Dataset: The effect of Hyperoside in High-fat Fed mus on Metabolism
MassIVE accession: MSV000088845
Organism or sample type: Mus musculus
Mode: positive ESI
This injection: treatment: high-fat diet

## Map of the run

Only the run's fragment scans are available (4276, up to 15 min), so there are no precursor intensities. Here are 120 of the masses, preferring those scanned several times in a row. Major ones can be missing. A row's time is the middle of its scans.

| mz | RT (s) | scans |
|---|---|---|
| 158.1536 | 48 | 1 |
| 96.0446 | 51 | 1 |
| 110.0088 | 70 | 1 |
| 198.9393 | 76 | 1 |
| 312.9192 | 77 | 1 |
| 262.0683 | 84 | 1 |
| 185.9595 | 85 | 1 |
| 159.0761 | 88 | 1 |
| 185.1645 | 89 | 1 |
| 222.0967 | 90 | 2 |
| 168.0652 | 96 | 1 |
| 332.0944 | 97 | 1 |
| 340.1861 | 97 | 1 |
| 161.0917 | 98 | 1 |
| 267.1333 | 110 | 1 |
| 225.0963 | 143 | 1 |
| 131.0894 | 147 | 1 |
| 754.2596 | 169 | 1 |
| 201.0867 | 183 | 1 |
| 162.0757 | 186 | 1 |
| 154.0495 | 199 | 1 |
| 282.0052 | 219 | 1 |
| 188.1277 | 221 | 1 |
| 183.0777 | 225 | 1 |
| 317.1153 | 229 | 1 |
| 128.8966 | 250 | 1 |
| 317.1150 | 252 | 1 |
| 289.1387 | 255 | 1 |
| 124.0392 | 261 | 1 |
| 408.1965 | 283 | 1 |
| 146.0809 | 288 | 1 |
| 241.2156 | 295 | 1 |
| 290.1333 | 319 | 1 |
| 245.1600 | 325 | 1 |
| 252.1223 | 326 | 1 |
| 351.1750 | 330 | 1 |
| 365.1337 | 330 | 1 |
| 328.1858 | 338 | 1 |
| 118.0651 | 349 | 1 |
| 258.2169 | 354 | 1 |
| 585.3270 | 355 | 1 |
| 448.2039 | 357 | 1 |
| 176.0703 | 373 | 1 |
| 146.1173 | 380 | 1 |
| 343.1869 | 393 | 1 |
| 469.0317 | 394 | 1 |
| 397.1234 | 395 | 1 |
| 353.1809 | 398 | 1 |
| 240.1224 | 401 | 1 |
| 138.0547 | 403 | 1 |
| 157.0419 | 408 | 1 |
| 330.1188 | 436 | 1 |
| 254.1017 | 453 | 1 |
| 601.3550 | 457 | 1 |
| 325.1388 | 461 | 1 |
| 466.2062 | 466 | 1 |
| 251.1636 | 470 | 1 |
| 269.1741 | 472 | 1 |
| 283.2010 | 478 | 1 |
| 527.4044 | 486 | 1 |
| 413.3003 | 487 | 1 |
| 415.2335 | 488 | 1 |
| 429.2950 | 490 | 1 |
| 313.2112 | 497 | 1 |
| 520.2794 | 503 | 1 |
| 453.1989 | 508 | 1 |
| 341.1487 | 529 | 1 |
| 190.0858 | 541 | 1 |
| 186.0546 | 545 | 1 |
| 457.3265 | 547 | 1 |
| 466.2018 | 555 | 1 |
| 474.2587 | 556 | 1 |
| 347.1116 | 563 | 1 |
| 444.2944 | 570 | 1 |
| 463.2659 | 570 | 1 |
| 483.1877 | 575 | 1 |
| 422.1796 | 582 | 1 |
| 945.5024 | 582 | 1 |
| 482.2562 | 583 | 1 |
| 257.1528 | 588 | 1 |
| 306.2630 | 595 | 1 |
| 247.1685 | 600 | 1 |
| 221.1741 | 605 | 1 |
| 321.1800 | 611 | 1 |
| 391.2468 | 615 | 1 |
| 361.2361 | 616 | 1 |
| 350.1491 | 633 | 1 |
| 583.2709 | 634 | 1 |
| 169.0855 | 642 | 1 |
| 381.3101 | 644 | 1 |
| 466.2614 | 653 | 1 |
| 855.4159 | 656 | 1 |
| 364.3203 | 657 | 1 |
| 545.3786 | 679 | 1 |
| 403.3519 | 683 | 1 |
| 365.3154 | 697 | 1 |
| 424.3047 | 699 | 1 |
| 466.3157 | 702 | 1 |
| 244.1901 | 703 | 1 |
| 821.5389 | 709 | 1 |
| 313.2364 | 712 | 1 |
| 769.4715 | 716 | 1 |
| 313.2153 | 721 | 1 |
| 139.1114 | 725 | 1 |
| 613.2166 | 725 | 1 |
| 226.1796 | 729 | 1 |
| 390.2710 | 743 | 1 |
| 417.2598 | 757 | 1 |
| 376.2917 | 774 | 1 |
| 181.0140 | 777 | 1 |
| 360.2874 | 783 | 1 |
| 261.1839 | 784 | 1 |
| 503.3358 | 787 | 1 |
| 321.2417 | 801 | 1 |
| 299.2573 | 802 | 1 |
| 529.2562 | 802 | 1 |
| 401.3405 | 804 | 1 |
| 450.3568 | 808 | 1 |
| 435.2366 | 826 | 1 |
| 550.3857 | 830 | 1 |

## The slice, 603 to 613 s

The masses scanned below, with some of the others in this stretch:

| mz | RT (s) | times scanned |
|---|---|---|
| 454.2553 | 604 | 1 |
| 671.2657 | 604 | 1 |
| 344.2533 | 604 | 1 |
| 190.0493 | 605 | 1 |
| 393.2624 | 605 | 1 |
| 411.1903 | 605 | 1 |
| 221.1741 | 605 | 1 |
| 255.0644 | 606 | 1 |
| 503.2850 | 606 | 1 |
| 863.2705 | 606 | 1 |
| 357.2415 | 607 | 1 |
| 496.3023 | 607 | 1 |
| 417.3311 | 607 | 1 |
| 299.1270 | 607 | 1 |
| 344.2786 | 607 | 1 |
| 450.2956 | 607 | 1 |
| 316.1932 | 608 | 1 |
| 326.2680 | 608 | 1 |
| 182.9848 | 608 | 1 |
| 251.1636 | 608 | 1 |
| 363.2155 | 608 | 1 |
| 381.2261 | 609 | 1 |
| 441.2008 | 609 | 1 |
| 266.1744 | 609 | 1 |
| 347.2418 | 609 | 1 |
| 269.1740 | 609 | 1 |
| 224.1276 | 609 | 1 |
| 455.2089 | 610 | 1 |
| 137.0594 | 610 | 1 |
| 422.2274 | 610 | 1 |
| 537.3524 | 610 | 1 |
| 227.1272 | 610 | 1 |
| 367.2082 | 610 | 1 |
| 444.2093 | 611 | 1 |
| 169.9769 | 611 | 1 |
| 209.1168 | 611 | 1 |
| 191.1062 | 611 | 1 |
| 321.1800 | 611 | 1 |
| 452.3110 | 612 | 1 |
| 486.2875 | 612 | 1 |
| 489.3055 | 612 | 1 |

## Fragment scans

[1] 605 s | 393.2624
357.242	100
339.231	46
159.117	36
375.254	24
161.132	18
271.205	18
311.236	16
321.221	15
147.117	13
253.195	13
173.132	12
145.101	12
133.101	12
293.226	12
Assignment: Peaks explained: 375.254 C23H35O4+, 357.242 C23H33O3+, 339.231 C23H31O2+, 321.221 C23H29O+, 161.132 C12H17+, 159.117 C12H15+. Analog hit: Muricholic acid | CC(CCC(=O)O)C1CCC2C3C(O)C(O)C4CC(O)CCC4(C)C3CCC12C | [M+H-H2O]+ | delta +1.9793 | +O -CH2. (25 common, 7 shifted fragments) Ion formula C23H37O5+. The formula is firmer than the structure.

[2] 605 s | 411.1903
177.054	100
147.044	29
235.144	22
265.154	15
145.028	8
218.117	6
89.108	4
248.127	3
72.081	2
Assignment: Fragment formulas: 235.144 C13H19N2O2+, 177.054 C10H9O3+, 147.044 C9H7O2+. [M+H]+ of C23H26N2O5, probably COc1cc(C=CC(=O)NCCCCNC(=O)C=Cc2ccc(O)cc2)ccc1O. Class: Cinnamic acids and derivatives.
Candidates for C23H26N2O5 [M+H]+, with the chance of each: COc1cc(C=CC(=O)NCCCCNC(=O)C=Cc2ccc(O)cc2)ccc1O, p=0.72; Coumaroyl feruloylputrescine, COc1cc(C=CC(=O)N(CCCCN)C(=O)C=Cc2ccc(O)cc2)ccc1O, p=0.04; not listed, p=0.24

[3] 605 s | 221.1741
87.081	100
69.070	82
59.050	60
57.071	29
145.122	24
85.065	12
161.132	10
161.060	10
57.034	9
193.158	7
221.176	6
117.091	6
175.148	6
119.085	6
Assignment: Ion C11H25O4+, likely [M+H]+ of C11H24O4; structure open.

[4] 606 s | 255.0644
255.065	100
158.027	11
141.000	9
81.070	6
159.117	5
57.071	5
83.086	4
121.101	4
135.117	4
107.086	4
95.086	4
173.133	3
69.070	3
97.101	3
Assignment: Fragments with one fitting formula: 97.101 C7H13+, 95.086 C7H11+, 83.086 C6H11+, 81.070 C6H9+. No confident formula. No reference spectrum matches.

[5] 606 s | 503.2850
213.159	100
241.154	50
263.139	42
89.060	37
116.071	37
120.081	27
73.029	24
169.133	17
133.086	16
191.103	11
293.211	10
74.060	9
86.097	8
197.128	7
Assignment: Fragments: 263.139 C14H19N2O3+, 241.154 C12H21N2O3+, 213.159 C11H21N2O2+, 120.081 C8H10N+, 116.071 C5H10NO2+, 73.029 C3H5O2+. Ion formula C26H39N4O6+; adduct and structure open.

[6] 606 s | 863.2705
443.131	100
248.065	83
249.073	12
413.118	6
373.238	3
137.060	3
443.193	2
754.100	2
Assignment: Peaks explained: 443.131 C21H24NaO9+, 413.118 C29H17O3+, 249.073 C11H14NaO5+. Best ion formula, uncertain: C42H48NaO18+.

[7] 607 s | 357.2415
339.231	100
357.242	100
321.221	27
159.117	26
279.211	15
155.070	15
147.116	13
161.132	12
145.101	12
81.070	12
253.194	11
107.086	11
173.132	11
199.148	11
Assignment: Peaks explained: 339.231 C23H31O2+, 321.221 C23H29O+, 159.117 C12H15+. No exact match. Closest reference: a known compound, CC(C=CC(=O)O)C1CCC2C3C(O)CC4CC(O)CCC4(C)C3CCC12C ([M+H-H2O]+ 373.2737), shifted by -16.0313 (-CH4). 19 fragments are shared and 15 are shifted. Ion formula C23H33O3+. The link is tentative.

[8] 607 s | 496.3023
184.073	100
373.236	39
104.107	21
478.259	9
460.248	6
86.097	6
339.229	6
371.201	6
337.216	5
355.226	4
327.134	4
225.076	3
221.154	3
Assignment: Peaks explained: 339.229 C16H36O5P+, 184.073 C5H15NO4P+, 104.107 C5H14NO+, 86.097 C5H12N+. Probably PC 15:0, C23H46NO8P, as [M+H]+.

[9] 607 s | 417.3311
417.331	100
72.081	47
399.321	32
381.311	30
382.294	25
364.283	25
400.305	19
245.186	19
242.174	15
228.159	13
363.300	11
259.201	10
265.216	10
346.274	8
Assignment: Fragment formulas: 400.305 C22H42NO5+, 399.321 C22H43N2O4+, 382.294 C22H40NO4+, 381.311 C22H41N2O3+, 364.283 C22H38NO3+, 72.081 C4H10N+. Ion formula C22H45N2O5+; adduct and structure open.

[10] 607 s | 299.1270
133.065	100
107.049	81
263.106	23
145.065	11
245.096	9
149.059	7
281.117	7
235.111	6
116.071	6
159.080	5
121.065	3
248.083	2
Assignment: The precursor loses H4O2 (two waters) to 263.106. Putatively Enterolactone (C18H18O4, [M+H]+): O=C1OCC(Cc2cccc(O)c2)C1Cc1cccc(O)c1. Class: Furanoid lignans.

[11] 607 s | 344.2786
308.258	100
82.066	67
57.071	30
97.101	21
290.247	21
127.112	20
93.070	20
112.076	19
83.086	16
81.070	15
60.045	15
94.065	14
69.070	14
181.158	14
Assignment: Assigned product ions: 308.258 C19H34NO2+, 290.247 C19H32NO+, 127.112 C8H15O+, 97.101 C7H13+, 82.066 C5H8N+, 57.071 C4H9+. Ion formula C19H38NO4+; adduct and structure open.

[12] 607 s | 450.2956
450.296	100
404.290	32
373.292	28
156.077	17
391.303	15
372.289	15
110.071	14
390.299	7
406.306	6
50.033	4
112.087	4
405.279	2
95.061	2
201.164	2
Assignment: Neutral losses: CO2 to 406.306, CH2O2 to 404.290. Fragments with one fitting formula: 156.077 C6H10N3O2+, 112.087 C5H10N3+, 110.071 C5H8N3+, 95.061 C5H7N2+. No confident formula. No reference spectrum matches.

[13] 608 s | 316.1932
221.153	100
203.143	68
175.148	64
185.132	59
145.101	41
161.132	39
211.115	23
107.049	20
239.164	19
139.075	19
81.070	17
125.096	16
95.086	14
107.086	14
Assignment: Best ion formula, uncertain: C16H30NO3S+.

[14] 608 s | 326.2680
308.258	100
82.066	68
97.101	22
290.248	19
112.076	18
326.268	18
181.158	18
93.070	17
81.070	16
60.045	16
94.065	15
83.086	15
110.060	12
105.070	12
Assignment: Neutral losses: H2O to 308.258, 2 H2O to 290.248. Assigned product ions: 308.258 C19H34NO2+, 290.248 C19H32NO+, 181.158 C12H21O+, 112.076 C6H10NO+, 97.101 C7H13+, 82.066 C5H8N+. Tentatively the lipid SPB 19:3;O3 (C19H35NO3, [M+H]+).

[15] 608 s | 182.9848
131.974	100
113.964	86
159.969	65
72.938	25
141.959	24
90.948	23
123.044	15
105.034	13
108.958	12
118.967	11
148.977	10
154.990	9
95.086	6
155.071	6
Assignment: No confident formula. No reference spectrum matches.

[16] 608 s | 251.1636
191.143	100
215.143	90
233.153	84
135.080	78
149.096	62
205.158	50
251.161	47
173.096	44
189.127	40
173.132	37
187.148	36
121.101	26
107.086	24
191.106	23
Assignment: Fragment formulas: 233.153 C15H21O2+, 215.143 C15H19O+, 191.143 C13H19O+, 135.080 C9H11O+. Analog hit: 5-hydroxyculmorin | CC1(C)C(O)CCC2(C)C3C(O)CC2(C)C(O)C31 | [M+H-H2O]+ | delta +13.9793 | +O -H2. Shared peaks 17, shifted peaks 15. Ion formula C15H23O3+. Probably CH2 oxidized to a carbonyl; the site is not known. The formula is firmer than the structure.

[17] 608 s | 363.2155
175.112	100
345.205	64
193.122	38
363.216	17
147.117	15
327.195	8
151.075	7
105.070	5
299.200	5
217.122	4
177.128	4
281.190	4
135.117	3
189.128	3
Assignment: Assigned ions: 345.205 C21H29O4+, 193.122 C12H17O2+, 175.112 C12H15O+. Ion formula C21H31O5+; adduct and structure open.

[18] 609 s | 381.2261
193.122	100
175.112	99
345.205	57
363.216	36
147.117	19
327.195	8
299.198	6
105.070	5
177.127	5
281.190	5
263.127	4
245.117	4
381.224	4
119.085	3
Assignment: Fragment formulas: 363.216 C21H31O5+, 345.205 C21H29O4+, 193.122 C12H17O2+, 175.112 C12H15O+. Ion formula C21H33O6+; adduct and structure open.

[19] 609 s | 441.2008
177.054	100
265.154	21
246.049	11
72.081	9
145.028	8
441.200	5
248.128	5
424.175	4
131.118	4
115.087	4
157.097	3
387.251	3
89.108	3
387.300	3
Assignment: C24H28N2O6, seen as [M+H]+; assigned to Diferuloyl putrescine, COc1cc(C=CC(=O)NCCCCNC(=O)C=Cc2ccc(O)c(OC)c2)ccc1O. Class: Cinnamic acids and derivatives.
Candidates for C24H28N2O6 [M+H]+, with the chance of each: Diferuloyl putrescine, COc1cc(C=CC(=O)NCCCCNC(=O)C=Cc2ccc(O)c(OC)c2)ccc1O, p=0.91; not listed, p=0.09

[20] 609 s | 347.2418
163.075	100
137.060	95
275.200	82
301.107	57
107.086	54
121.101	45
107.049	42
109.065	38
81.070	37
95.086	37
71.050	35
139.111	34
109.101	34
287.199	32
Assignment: Assigned ions: 275.200 C18H27O2+, 163.075 C10H11O2+, 137.060 C8H9O2+, 121.101 C9H13+, 107.086 C8H11+, 107.049 C7H7O+. Best ion formula, uncertain: C18H35O6+.
Candidates for C18H34O6 [M+H]+, with the chance of each: Phloionic acid, O=C(O)CCCCCCCC(O)C(O)CCCCCCCC(=O)O, p=0.14; 13-(2,3-dihydroxycyclopentyl)-6,7-dihydroxytridecanoic acid, O=C(O)CCCCC(O)C(O)CCCCCCC1CCC(O)C1O, p=0.04; not listed, p=0.82

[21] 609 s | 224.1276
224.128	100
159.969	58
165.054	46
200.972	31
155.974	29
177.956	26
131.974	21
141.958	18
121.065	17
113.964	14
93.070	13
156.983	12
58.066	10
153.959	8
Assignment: Neutral losses: C3H9N to 165.054. Assigned ions: 165.054 C9H9O3+, 121.065 C8H9O+, 93.070 C7H9+, 58.066 C3H8N+. Best ion formula, uncertain: C12H18NO3+. Much of the strong signal is not assigned to this ion.

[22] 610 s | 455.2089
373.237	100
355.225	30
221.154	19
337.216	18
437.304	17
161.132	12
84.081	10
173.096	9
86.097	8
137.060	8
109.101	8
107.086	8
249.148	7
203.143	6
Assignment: Fragments with one fitting formula: 161.132 C12H17+, 137.060 C8H9O2+, 109.101 C8H13+, 86.097 C5H12N+, 84.081 C5H10N+. No confident formula. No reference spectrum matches.

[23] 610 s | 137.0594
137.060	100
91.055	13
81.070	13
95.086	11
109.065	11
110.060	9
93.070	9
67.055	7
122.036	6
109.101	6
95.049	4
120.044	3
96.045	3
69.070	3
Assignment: Neutral losses: CO to 109.065, C2H2O to 95.049, CO2 to 93.070, CH2O2 to 91.055. Fragments: 91.055 C7H7+, 81.070 C6H9+. Ion C8H9O2+, likely [M+H]+ of C8H8O2; structure open.

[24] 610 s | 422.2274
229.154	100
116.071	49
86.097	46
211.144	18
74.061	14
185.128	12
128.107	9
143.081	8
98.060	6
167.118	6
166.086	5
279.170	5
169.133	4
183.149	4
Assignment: Peaks explained: 229.154 C11H21N2O3+, 211.144 C11H19N2O2+, 185.128 C9H17N2O2+, 116.071 C5H10NO2+, 86.097 C5H12N+, 74.061 C3H8NO+. Ion C21H32N3O6+, likely [M+H]+ of C21H31N3O6; structure open. Class: Carboxylic acids and derivatives.

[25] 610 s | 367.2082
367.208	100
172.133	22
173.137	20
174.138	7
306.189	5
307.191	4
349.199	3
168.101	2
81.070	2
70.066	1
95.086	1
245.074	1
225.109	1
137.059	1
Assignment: Neutral losses: H2O to 349.199. Best ion formula, uncertain: C18H32NaO6+. This spectrum alone may not be enough to confirm it.

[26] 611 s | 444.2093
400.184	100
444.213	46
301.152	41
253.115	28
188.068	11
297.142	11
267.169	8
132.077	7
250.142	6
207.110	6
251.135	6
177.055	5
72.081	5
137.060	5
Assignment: Elutes with scan 24, and the two masses fit one molecule, C21H31N3O6, as [M+H]+ there and [M+Na]+ here. That would make the ion C21H31N3NaO6+.

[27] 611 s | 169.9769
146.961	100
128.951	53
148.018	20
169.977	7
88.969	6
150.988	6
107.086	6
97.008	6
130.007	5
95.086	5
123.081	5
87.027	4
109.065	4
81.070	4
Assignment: Likely iron adduct ion: FeC4H6N2O2+.

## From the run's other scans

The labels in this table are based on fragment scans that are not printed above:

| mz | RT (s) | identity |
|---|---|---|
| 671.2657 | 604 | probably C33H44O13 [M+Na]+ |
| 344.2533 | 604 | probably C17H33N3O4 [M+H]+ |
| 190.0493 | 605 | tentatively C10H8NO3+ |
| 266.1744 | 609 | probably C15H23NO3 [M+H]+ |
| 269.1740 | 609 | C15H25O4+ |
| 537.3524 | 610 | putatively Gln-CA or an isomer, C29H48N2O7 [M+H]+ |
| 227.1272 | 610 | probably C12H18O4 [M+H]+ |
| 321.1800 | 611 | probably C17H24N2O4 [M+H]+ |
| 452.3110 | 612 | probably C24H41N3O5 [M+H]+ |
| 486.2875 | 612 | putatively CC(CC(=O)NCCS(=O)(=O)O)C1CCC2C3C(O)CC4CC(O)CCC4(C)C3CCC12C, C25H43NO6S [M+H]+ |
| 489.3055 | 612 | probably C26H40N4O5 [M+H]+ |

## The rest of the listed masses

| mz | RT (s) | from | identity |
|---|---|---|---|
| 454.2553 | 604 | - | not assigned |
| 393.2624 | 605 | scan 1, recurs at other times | C23H37O5+ (perhaps background, or a peak's tail) |
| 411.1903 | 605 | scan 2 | likely COc1cc(C=CC(=O)NCCCCNC(=O)C=Cc2ccc(O)cc2)ccc1O, C23H26N2O5 [M+H]+ |
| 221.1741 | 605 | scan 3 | probably C11H24O4 [M+H]+ |
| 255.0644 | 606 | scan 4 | not assigned |
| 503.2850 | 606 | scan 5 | C26H39N4O6+ |
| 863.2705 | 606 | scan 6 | tentatively C42H48NaO18+ |
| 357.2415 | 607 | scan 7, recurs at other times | C23H33O3+ (perhaps background, or a peak's tail) |
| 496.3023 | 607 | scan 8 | likely PC 15:0, C23H46NO8P [M+H]+ |
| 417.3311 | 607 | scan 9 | C22H45N2O5+ |
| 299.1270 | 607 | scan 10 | putatively Enterolactone, C18H18O4 [M+H]+ |
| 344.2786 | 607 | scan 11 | C19H38NO4+ |
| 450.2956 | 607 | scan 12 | not assigned |
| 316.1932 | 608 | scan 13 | tentatively C16H30NO3S+ |
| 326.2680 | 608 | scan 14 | tentatively SPB 19:3;O3, C19H35NO3 [M+H]+ |
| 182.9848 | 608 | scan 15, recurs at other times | not assigned (perhaps background, or a peak's tail) |
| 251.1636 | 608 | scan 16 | C15H23O3+ |
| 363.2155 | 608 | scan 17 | C21H31O5+ |
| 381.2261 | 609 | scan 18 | C21H33O6+ |
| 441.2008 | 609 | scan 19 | Diferuloyl putrescine, C24H28N2O6 [M+H]+ |
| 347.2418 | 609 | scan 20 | tentatively C18H35O6+ |
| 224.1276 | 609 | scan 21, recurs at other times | tentatively C12H18NO3+ (the spectrum may be mixed) (perhaps background, or a peak's tail) |
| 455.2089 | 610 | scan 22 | not assigned |
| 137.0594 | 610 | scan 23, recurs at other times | probably C8H8O2 [M+H]+ (perhaps background, or a peak's tail) |
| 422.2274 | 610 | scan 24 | probably C21H31N3O6 [M+H]+ |
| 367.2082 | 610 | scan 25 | tentatively C18H32NaO6+ |
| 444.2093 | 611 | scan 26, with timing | probably [M+Na]+ of the molecule that gives 422.2274 (C21H31N3O6) |
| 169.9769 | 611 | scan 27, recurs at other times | probably an iron adduct ion (perhaps background, or a peak's tail) |
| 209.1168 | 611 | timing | probably [M+H-H2O]+ of the molecule that gives 227.1272 (C12H18O4) |
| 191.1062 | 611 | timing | probably [M+H-2H2O]+ of the molecule that gives 227.1272 (C12H18O4) |

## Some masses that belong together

- At 610 s, 2 masses probably come from one molecule, C21H31N3O6: 422.2274 [M+H]+ and 444.2093 [M+Na]+.
- At 610 s, 3 masses probably come from one molecule, C12H18O4: 227.1272 [M+H]+, 209.1168 [M+H-H2O]+ and 191.1062 [M+H-2H2O]+.